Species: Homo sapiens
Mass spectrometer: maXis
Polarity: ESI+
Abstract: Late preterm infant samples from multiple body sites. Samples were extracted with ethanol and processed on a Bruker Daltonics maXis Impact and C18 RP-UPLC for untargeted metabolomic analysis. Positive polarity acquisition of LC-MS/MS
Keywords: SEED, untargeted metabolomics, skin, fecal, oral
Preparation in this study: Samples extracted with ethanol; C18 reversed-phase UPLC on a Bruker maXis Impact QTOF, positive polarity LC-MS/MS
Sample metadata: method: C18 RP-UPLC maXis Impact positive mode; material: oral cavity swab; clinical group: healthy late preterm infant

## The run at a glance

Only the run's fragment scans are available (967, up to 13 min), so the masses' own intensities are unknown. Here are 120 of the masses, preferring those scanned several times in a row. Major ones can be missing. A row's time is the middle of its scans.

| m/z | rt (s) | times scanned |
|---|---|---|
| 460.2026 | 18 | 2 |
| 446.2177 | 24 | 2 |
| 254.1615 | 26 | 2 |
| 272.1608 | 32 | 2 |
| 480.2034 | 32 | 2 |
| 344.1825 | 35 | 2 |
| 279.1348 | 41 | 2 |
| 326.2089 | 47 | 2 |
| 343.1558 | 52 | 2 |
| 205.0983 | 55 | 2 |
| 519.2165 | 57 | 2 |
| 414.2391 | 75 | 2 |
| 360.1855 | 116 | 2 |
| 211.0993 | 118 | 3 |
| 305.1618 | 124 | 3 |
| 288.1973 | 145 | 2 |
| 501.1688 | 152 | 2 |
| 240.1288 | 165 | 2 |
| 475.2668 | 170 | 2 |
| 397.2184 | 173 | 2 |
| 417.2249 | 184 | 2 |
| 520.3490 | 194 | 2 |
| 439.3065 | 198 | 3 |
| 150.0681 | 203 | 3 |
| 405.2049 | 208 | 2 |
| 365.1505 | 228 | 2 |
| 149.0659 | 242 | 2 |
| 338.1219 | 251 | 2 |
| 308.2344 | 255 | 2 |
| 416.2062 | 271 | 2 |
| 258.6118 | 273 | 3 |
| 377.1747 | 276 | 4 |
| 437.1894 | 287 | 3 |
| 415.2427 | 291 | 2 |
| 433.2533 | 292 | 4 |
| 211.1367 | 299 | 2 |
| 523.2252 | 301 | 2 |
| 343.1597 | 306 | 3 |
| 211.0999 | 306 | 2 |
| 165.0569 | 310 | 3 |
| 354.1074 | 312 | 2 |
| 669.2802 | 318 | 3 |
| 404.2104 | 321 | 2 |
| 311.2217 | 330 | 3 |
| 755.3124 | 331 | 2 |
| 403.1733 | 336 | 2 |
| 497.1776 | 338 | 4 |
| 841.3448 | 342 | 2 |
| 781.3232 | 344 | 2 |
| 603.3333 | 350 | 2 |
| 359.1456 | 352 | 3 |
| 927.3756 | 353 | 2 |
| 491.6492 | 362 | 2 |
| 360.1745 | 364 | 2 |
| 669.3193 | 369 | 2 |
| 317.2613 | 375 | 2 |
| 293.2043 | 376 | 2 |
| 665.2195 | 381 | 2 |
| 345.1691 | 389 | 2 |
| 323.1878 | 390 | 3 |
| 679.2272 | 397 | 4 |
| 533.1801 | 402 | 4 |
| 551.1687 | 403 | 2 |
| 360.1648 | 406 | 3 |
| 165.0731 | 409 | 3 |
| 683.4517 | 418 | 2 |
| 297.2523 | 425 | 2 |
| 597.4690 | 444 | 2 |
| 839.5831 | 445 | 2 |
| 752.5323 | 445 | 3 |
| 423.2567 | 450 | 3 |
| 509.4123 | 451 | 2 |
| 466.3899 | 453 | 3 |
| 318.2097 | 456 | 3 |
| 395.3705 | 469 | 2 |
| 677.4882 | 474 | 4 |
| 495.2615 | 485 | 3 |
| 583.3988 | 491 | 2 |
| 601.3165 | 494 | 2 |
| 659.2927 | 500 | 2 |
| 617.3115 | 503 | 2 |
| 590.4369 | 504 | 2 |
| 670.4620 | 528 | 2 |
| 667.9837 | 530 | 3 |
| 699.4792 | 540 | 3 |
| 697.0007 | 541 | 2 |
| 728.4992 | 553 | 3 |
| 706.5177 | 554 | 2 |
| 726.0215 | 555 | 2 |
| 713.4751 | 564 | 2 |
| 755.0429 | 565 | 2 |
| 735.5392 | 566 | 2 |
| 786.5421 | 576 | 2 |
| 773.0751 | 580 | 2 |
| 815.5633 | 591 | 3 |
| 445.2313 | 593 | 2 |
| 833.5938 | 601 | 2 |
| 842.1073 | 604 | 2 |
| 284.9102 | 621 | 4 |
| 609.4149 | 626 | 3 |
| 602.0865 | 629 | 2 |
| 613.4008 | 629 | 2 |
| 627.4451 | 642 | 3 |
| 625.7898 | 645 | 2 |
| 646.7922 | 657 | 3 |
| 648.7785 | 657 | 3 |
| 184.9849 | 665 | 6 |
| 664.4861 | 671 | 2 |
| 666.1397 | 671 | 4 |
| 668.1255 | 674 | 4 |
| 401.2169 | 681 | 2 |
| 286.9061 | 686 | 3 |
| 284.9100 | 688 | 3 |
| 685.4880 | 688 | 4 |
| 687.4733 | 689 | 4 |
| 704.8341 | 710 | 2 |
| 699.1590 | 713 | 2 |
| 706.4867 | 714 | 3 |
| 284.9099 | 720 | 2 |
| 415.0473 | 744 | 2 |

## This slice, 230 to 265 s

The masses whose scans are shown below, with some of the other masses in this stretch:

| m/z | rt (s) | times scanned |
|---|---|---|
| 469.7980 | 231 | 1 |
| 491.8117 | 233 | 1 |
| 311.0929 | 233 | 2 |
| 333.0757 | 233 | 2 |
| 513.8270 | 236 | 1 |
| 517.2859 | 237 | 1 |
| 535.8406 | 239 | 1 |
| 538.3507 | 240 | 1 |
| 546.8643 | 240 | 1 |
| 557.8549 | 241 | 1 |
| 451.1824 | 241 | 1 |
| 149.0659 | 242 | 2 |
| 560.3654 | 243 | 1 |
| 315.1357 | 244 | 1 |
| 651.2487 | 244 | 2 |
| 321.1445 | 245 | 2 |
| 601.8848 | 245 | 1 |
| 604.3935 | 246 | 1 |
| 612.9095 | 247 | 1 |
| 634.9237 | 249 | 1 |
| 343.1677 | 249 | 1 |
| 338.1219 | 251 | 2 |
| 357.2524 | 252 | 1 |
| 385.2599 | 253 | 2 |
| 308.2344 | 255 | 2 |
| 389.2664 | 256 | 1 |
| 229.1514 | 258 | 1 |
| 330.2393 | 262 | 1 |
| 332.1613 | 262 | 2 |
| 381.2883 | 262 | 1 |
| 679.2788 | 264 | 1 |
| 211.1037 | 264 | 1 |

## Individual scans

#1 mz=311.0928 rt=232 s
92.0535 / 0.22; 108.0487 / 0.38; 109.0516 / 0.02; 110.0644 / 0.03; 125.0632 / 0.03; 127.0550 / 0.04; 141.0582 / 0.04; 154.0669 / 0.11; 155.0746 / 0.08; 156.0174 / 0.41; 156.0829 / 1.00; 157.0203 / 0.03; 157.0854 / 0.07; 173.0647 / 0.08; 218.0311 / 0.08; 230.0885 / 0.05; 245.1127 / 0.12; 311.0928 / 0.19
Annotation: Formula: undetermined. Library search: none.

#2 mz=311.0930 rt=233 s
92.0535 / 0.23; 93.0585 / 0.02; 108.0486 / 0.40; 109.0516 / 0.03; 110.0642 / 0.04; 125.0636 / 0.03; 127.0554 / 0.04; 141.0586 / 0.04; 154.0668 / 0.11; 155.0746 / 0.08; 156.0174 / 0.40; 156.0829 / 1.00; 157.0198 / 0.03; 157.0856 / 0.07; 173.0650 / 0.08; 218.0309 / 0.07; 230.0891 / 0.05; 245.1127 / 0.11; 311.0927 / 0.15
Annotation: Formula: undetermined. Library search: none.

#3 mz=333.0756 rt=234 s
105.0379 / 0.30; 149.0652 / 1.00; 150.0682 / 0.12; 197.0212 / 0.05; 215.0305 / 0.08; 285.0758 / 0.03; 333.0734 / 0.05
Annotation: Tentative formulas, best first: C12H17N2O7S+ 0.34. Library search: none.

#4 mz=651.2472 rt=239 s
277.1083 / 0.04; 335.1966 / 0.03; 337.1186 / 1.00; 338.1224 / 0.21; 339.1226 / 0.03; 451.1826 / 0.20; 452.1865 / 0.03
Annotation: Tentative composition C34H36N4NaO8+. (p = 0.64)

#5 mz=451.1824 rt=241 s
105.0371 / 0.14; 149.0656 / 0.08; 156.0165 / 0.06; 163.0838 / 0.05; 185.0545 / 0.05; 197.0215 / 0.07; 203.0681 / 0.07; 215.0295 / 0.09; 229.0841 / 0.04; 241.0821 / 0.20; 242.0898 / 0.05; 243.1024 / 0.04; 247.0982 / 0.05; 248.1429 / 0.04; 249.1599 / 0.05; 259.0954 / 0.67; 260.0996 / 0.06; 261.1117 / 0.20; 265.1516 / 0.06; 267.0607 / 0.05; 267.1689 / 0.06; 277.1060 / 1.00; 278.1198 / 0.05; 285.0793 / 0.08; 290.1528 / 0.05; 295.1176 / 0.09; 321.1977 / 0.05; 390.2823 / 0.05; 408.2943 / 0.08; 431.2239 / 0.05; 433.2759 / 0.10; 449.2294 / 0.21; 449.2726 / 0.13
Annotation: Tentative composition C21H32NaO7S+. Another ion of the same compound would help confirm this. (p = 0.67).
Assigned peaks:
- 105.0371 C4H9OS+
- 203.0681 C10H12NaO3+
- 215.0295 C10H8NaO4+
- 241.0821 C13H14NaO3+

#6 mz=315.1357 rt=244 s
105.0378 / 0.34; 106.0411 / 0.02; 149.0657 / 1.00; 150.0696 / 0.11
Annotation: Tentative composition C16H24ClO4+. Another ion of the same compound would help confirm this. Much of the strong signal is not assigned to this ion.

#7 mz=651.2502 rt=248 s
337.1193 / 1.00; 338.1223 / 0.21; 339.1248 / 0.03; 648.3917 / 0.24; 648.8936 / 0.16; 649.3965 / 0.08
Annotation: Tentative formulas, best first: C28H43O17+ 0.18. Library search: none.

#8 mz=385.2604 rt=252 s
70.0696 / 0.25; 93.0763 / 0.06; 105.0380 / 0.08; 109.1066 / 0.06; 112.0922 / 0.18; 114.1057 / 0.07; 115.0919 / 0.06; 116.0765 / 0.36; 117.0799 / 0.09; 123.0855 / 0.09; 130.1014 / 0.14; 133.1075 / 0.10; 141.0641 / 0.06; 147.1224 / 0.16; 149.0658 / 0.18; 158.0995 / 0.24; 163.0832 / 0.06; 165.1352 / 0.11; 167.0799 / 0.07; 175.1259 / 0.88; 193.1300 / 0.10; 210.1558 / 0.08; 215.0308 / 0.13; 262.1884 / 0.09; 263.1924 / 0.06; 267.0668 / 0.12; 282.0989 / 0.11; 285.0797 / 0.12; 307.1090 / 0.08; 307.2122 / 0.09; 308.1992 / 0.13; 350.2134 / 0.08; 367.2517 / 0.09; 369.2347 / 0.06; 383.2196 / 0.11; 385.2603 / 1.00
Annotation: Tentative composition C17H33N6O4+. This scan alone may not settle the call.

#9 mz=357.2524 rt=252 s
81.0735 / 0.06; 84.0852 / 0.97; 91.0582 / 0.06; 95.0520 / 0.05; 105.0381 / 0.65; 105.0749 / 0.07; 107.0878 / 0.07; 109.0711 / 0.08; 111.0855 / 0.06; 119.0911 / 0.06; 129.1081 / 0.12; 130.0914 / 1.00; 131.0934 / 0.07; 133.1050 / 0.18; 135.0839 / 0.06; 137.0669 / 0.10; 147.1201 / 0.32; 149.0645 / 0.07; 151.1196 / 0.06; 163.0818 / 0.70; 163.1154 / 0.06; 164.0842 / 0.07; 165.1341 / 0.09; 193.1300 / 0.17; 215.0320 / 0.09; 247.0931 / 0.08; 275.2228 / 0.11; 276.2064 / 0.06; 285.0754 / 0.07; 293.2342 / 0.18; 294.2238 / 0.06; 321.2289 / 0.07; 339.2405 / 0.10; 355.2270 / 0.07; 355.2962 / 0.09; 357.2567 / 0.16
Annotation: Precursor loses H2O to 339.2405, CH2O2 + H2O to 293.2342. Formula: undetermined. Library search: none.

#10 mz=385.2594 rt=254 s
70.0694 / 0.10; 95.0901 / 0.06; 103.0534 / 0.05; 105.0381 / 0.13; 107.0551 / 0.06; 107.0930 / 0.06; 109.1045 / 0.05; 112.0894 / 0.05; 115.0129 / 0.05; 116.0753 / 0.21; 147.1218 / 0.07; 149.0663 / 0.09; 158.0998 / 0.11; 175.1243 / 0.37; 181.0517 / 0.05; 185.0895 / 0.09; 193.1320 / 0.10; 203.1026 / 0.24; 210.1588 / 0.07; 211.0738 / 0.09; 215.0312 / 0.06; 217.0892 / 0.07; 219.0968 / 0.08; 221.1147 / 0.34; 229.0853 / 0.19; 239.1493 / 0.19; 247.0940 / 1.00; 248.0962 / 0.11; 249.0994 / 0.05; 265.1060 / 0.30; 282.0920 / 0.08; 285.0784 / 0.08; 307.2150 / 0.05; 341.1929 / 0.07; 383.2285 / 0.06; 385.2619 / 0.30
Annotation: Tentative composition C17H33N6O4+. This scan alone may not settle the call. Much of the strong signal is not assigned to this ion.

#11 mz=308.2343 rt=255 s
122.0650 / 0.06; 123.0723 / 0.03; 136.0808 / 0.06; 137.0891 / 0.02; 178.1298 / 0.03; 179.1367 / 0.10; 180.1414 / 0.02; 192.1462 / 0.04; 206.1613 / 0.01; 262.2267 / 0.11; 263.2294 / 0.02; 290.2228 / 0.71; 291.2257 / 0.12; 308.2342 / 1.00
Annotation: Precursor loses H2O to 290.2228, CH2O2 to 262.2267. Tentative formulas, best first: C17H30N3O2+ 0.43. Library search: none.

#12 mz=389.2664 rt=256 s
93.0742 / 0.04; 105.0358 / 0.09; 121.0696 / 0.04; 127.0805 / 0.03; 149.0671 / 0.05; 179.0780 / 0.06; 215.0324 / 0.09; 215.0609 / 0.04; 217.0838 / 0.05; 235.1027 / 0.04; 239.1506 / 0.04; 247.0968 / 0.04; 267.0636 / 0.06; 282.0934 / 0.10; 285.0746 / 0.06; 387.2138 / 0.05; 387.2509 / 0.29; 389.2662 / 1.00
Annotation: Composition C24H37O4+; not identified further. This scan alone may not settle the call.

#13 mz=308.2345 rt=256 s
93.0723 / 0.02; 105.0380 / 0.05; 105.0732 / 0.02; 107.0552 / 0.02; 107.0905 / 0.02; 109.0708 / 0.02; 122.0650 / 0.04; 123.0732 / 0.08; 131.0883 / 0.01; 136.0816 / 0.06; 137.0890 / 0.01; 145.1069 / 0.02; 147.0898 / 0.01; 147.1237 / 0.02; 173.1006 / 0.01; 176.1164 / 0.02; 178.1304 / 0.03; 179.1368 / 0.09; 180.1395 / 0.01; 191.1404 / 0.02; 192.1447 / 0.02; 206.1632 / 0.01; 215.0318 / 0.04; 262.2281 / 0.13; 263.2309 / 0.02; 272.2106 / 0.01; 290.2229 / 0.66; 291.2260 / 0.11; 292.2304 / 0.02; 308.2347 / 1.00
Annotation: Precursor loses H2O to 290.2229, CH2O2 to 262.2281. Tentative formulas, best first: C17H30N3O2+ 0.23. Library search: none.

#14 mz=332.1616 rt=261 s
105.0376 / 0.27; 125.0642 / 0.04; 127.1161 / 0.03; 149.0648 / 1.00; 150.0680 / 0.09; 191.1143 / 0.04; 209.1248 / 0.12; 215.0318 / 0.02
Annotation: Tentative composition C16H27ClNO4+. This scan alone may not settle the call. Much of the strong signal is not assigned to this ion.

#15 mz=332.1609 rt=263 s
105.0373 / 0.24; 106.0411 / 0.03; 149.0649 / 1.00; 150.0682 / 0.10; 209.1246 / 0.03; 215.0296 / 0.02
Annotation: Tentative composition C17H22N3O4+. Another ion of the same compound would help confirm this. Much of the strong signal is not assigned to this ion.

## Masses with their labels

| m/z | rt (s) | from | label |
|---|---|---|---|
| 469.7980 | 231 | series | probably an ethoxylated polymer, in a series with steps of C2H4O |
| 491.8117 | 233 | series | probably an ethoxylated polymer, in a series with steps of C2H4O |
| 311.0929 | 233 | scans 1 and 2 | unknown |
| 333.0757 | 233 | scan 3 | unknown |
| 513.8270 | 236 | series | probably an ethoxylated polymer, in a series with steps of C2H4O |
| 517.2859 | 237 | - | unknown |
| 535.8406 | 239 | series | probably an ethoxylated polymer, in a series with steps of C2H4O |
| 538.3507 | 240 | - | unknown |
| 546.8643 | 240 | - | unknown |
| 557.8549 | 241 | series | probably an ethoxylated polymer, in a series with steps of C2H4O |
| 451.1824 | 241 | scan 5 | tentatively C21H32NaO7S+ |
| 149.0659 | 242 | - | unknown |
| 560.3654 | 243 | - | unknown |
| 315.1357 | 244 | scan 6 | tentatively C16H24ClO4+ (the spectrum may be mixed) |
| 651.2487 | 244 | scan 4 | tentatively C34H36N4NaO8+ |
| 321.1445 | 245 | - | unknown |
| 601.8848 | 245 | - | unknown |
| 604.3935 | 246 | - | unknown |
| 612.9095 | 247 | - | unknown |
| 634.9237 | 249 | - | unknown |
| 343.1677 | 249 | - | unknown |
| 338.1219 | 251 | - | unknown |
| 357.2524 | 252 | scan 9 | unknown |
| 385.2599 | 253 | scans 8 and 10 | tentatively C17H33N6O4+ |
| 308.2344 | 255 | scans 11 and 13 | unknown |
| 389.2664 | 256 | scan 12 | probably C24H37O4+ |
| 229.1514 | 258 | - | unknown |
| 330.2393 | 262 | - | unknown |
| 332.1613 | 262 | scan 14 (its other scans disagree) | tentatively C16H27ClNO4+ (the spectrum may be mixed) |
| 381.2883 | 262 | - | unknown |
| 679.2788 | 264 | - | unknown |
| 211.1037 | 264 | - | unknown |